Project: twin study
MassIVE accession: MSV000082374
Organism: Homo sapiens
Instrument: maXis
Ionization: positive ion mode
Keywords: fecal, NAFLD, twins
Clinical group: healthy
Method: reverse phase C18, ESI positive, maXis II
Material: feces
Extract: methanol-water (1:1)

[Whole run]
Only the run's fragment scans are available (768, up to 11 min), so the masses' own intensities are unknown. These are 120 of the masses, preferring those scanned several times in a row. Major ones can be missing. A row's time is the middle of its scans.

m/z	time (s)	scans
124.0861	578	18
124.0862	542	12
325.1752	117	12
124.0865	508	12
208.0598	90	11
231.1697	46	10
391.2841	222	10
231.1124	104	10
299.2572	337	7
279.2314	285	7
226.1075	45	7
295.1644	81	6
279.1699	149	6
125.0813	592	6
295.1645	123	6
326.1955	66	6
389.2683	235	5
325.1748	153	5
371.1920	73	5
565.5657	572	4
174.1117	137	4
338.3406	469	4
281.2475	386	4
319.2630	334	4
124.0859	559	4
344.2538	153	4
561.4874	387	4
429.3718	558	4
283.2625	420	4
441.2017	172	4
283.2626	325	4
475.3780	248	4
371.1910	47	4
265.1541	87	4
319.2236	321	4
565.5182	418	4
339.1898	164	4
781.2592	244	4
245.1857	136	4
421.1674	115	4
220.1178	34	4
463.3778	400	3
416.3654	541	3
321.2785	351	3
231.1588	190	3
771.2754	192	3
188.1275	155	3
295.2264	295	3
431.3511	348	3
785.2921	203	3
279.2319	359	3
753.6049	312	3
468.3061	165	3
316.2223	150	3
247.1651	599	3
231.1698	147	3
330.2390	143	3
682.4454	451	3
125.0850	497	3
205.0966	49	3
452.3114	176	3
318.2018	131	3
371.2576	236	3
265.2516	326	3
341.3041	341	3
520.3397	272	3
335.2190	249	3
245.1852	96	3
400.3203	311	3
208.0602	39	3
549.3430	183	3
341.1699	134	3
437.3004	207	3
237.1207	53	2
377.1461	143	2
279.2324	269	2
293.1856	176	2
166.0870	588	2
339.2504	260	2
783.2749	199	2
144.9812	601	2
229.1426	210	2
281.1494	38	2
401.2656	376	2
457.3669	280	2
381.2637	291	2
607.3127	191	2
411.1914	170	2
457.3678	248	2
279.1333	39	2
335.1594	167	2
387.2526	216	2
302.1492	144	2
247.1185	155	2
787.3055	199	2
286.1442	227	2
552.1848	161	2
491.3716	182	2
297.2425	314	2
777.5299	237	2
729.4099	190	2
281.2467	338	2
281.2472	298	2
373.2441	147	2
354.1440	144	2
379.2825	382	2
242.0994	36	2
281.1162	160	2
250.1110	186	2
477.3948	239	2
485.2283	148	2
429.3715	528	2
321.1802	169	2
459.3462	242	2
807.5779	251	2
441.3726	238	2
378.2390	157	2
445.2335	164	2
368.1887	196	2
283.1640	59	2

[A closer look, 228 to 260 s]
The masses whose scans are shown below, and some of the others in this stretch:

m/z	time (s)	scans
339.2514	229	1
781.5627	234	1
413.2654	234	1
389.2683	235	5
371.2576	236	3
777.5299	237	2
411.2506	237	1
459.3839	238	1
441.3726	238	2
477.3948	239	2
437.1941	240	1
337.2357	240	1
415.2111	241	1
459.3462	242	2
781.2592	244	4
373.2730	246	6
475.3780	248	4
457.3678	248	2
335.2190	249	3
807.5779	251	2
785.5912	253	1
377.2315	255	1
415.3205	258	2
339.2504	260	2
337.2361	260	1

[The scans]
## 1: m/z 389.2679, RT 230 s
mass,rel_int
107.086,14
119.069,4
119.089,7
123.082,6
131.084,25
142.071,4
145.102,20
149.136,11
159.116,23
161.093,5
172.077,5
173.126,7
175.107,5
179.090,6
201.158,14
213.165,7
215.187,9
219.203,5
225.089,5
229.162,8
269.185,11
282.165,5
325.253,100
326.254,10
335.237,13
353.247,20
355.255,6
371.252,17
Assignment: Composition C24H37O4+; not identified further. Confidence 0.99.
Assigned peaks:
  107.086: C8H11+
  119.069: C5H11O3+
  131.084: C10H11+
  145.102: C11H13+
  159.116: C12H15+
  213.165: C16H21+
  325.253: C23H33O+
  335.237: C24H31O+
  353.247: C24H33O2+

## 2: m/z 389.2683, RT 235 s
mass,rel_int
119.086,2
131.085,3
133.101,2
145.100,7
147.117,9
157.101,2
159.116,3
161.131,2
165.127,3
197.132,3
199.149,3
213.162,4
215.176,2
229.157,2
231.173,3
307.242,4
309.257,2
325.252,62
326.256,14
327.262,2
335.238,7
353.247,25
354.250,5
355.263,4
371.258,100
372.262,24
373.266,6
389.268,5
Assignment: Composition C24H37O4+; not identified further. Confidence 1.00. Likely class: Steroids and steroid derivatives.
Assigned peaks:
  145.100: C11H13+
  147.117: C11H15+
  325.252: C23H33O+
  335.238: C24H31O+
  353.247: C24H33O2+
  371.258: C24H35O3+
  389.268: C24H37O4+ precursor

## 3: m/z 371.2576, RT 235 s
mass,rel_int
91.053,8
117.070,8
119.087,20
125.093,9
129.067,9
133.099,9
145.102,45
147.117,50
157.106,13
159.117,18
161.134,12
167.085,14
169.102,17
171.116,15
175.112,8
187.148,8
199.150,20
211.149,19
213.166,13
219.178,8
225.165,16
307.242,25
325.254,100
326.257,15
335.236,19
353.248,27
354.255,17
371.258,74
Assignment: Composition C24H35O3+; not identified further. Confidence 1.00. Likely class: Steroids and steroid derivatives.
Assigned peaks:
  91.053: C7H7+
  117.070: C9H9+
  145.102: C11H13+
  147.117: C11H15+
  159.117: C12H15+
  167.085: C13H11+
  171.116: C13H15+
  175.112: C12H15O+
  187.148: C14H19+
  307.242: C23H31+
  325.254: C23H33O+
  335.236: C24H31O+
  353.248: C24H33O2+
  354.255: C24H34O2+•
  371.258: C24H35O3+ precursor

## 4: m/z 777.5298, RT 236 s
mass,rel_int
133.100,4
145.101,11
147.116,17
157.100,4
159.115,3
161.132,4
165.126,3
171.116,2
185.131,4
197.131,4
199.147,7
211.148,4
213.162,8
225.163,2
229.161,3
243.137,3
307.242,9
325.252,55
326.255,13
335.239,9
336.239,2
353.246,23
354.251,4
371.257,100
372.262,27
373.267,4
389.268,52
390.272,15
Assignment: Composition C48H73O8+; not identified further. Confidence 1.00. Likely class: Steroids and steroid derivatives.
Assigned peaks:
  133.100: C10H13+
  145.101: C11H13+
  147.116: C11H15+
  185.131: C14H17+
  197.131: C15H17+
  199.147: C15H19+
  213.162: C16H21+
  307.242: C23H31+
  325.252: C23H33O+
  353.246: C24H33O2+
  371.257: C24H35O3+
  389.268: C24H37O4+

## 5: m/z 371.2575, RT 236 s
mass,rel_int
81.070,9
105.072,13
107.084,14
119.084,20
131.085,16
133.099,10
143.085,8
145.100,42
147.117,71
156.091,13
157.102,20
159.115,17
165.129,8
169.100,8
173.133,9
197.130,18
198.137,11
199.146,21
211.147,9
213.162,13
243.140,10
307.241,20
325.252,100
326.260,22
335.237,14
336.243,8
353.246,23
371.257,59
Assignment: Composition C24H35O3+; not identified further. Confidence 1.00. Likely class: Steroids and steroid derivatives.
Assigned peaks:
  81.070: C6H9+
  107.084: C8H11+
  119.084: C9H11+
  131.085: C10H11+
  143.085: C11H11+
  145.100: C11H13+
  147.117: C11H15+
  157.102: C12H13+
  159.115: C12H15+
  169.100: C13H13+
  199.146: C15H19+
  211.147: C16H19+
  213.162: C16H21+
  307.241: C23H31+
  325.252: C23H33O+
  326.260: C23H34O+•
  335.237: C24H31O+
  353.246: C24H33O2+
  371.257: C24H35O3+ precursor

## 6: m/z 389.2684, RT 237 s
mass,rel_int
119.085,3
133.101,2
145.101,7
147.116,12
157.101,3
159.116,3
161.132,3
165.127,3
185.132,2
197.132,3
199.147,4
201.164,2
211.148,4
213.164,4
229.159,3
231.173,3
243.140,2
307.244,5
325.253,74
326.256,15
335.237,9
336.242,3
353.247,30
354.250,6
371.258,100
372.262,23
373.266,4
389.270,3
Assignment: Composition C24H37O4+; not identified further. Confidence 1.00. Likely class: Steroids and steroid derivatives.
Assigned peaks:
  145.101: C11H13+
  147.116: C11H15+
  199.147: C15H19+
  213.164: C16H21+
  325.253: C23H33O+
  335.237: C24H31O+
  353.247: C24H33O2+
  371.258: C24H35O3+
  389.270: C24H37O4+ precursor

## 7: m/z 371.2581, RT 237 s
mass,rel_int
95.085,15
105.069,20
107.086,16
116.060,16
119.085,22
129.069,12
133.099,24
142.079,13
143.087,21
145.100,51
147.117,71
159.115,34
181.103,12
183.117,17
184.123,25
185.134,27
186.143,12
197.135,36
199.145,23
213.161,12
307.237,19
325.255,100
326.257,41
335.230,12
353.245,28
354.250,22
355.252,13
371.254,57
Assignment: Composition C24H35O3+; not identified further. A better scan would help confirm this.

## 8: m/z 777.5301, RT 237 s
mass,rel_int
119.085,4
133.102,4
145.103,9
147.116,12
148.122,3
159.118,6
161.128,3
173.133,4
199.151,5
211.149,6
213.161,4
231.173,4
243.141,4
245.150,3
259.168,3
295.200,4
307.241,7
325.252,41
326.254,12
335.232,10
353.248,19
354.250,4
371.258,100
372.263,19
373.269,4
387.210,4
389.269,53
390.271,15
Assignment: Composition C48H73O8+; not identified further. Confidence 1.00.
Assigned peaks:
  147.116: C11H15+
  173.133: C13H17+
  211.149: C16H19+
  307.241: C23H31+
  325.252: C23H33O+
  353.248: C24H33O2+
  371.258: C24H35O3+
  389.269: C24H37O4+

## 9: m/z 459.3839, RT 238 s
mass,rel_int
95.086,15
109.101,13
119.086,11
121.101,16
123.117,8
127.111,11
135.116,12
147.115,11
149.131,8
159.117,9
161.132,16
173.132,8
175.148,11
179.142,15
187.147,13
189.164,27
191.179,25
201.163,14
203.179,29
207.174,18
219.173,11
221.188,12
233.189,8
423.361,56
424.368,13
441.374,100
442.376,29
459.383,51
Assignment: Composition C30H51O3+; not identified further. Confidence 1.00.
Assigned peaks:
  95.086: C7H11+
  109.101: C8H13+
  119.086: C9H11+
  121.101: C9H13+
  123.117: C9H15+
  127.111: C8H15O+
  135.116: C10H15+
  147.115: C11H15+
  149.131: C11H17+
  159.117: C12H15+
  161.132: C12H17+
  173.132: C13H17+
  175.148: C13H19+
  179.142: C12H19O+
  187.147: C14H19+
  189.164: C14H21+
  191.179: C14H23+
  201.163: C15H21+
  203.179: C15H23+
  207.174: C14H23O+
  219.173: C15H23O+
  221.188: C15H25O+
  233.189: C16H25O+
  423.361: C30H47O+
  424.368: C30H48O+•
  441.374: C30H49O2+
  459.383: C30H51O3+ precursor

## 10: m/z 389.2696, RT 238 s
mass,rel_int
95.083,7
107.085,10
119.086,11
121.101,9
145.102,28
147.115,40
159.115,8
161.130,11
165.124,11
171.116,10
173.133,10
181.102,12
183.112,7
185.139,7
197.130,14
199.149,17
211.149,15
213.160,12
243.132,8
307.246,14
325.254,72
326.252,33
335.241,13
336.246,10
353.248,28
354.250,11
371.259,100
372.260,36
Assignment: Composition C24H37O4+; not identified further. A better scan would help confirm this.

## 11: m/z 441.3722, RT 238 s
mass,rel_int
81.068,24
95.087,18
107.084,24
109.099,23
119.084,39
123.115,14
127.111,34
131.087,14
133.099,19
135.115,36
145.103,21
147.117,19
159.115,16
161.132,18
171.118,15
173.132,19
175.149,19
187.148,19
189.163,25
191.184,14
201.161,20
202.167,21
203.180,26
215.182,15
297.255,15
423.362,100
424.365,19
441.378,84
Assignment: Mass differences fit H2O to 423.362. By mass alone: 173.132 C13H17+, 161.132 C12H17+, 147.117 C11H15+. Formula: undetermined. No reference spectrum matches.

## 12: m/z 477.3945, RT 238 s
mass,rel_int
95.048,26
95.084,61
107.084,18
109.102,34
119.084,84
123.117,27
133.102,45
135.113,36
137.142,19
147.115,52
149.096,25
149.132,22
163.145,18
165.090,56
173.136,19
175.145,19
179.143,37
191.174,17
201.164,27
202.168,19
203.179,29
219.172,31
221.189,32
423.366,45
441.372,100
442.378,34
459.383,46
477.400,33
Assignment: Composition C30H53O4+; not identified further. Confidence 1.00.
Assigned peaks:
  95.048: C6H7O+
  123.117: C9H15+
  133.102: C10H13+
  149.096: C10H13O+
  149.132: C11H17+
  165.090: C10H13O2+
  179.143: C12H19O+
  201.164: C15H21+
  203.179: C15H23+
  219.172: C15H23O+
  221.189: C15H25O+
  441.372: C30H49O2+
  459.383: C30H51O3+

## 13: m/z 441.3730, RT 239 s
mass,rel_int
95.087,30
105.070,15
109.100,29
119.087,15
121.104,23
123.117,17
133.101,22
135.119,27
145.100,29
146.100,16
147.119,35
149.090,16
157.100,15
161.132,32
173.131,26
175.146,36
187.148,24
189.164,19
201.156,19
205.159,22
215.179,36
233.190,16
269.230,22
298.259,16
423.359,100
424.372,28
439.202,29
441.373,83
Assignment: Composition C30H49O2+; not identified further.

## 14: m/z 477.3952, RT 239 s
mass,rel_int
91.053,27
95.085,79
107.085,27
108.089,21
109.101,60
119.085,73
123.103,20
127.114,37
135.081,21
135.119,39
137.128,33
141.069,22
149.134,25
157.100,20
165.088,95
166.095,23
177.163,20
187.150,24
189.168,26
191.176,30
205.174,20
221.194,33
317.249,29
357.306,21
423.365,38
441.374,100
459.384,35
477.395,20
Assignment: Tentative composition C30H53O4+.

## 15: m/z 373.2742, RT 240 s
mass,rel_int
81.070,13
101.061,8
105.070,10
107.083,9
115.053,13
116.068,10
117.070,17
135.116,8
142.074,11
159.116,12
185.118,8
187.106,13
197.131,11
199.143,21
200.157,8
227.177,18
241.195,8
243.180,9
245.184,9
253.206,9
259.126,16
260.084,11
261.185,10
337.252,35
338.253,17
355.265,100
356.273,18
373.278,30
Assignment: Tentative composition C24H37O3+.

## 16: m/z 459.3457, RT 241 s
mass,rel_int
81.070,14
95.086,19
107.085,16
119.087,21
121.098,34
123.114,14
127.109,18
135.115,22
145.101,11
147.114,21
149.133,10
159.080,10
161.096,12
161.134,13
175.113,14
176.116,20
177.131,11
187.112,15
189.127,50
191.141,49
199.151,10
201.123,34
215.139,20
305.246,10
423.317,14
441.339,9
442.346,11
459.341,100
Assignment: By mass alone: 145.101 C11H13+, 107.085 C8H11+, 95.086 C7H11+, 81.070 C6H9+. Formula: undetermined. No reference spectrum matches.

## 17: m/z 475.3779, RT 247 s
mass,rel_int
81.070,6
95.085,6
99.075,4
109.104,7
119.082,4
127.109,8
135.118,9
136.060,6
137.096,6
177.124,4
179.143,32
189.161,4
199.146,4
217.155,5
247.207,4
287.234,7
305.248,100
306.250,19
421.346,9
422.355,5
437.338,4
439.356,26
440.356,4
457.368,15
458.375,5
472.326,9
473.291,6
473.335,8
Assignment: Composition C30H51O4+; not identified further. Confidence 0.98.
Assigned peaks:
  81.070: C6H9+
  95.085: C7H11+
  135.118: C10H15+
  137.096: C9H13O+
  179.143: C12H19O+
  199.146: C15H19+
  287.234: C20H31O+
  305.248: C20H33O2+
  421.346: C30H45O+
  439.356: C30H47O2+
  457.368: C30H49O3+

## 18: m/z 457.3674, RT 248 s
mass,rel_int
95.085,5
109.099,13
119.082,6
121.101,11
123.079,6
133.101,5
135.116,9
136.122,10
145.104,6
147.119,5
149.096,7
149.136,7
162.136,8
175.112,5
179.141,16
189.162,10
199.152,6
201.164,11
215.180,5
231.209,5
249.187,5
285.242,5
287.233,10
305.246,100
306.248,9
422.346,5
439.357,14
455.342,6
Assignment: Composition C30H49O3+; not identified further. Confidence 0.99.
Structure candidates for C30H48O3 [M+H]+, most likely first:
  Bryonolic acid, CC1(C(=O)O)CCC2(C)CCC3(C)C4=C(CCC3(C)C2C1)C1(C)CCC(O)C(C)(C)C1CC4, p=0.08
  Sandosapogenol, CC1(C)CC(O)C2(C)CCC3(C)C(=CCC4C5(C)CCC(O)C(C)(C=O)C5CCC43C)C2C1, p=0.05
  Soyasapogenol E, CC1(C)CC(=O)C2(C)CCC3(C)C(=CCC4C5(C)CCC(O)C(C)(CO)C5CCC43C)C2C1, p=0.03
  not listed, p=0.84
Assigned peaks:
  95.085: C7H11+
  121.101: C9H13+
  133.101: C10H13+
  135.116: C10H15+
  149.096: C10H13O+
  189.162: C14H21+
  201.164: C15H21+
  215.180: C16H23+
  231.209: C17H27+
  285.242: C17H33O3+
  305.246: C20H33O2+
  439.357: C30H47O2+

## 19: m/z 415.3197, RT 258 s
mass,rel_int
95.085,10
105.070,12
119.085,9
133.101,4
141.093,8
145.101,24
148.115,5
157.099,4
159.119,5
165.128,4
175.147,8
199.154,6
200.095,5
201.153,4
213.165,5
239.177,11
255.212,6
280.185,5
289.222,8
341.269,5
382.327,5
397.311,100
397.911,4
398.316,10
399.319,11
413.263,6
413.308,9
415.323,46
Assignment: Composition C27H43O3+; not identified further. Confidence 1.00. Likely class: Steroids and steroid derivatives.
Assigned peaks:
  95.085: C7H11+
  105.070: C8H9+
  119.085: C9H11+
  133.101: C10H13+
  145.101: C11H13+
  175.147: C13H19+
  213.165: C16H21+
  239.177: C18H23+
  397.311: C27H41O2+
  415.323: C27H43O3+ precursor

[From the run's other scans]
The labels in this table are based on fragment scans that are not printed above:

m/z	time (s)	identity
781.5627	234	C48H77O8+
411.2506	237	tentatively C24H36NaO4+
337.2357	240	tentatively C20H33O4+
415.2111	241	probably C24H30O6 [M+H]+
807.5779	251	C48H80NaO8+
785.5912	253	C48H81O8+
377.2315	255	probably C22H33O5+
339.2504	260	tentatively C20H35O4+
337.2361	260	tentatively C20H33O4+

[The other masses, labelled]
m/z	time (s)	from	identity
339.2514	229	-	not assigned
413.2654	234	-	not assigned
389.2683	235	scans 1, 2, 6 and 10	C24H37O4+
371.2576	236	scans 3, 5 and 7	C24H35O3+
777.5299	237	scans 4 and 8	C48H73O8+
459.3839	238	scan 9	C30H51O3+
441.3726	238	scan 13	probably C30H49O2+
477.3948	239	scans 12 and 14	C30H53O4+
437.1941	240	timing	probably [M+Na]+ of the molecule that gives 415.2111 (C24H30O6)
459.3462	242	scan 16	not assigned
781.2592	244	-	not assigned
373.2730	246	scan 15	tentatively C24H37O3+
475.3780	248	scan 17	C30H51O4+
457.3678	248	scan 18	C30H49O3+
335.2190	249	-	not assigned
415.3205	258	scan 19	C27H43O3+

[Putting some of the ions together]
- At 241 s, 2 masses probably come from one molecule, C24H30O6: 415.2111 [M+H]+ and 437.1941 [M+Na]+.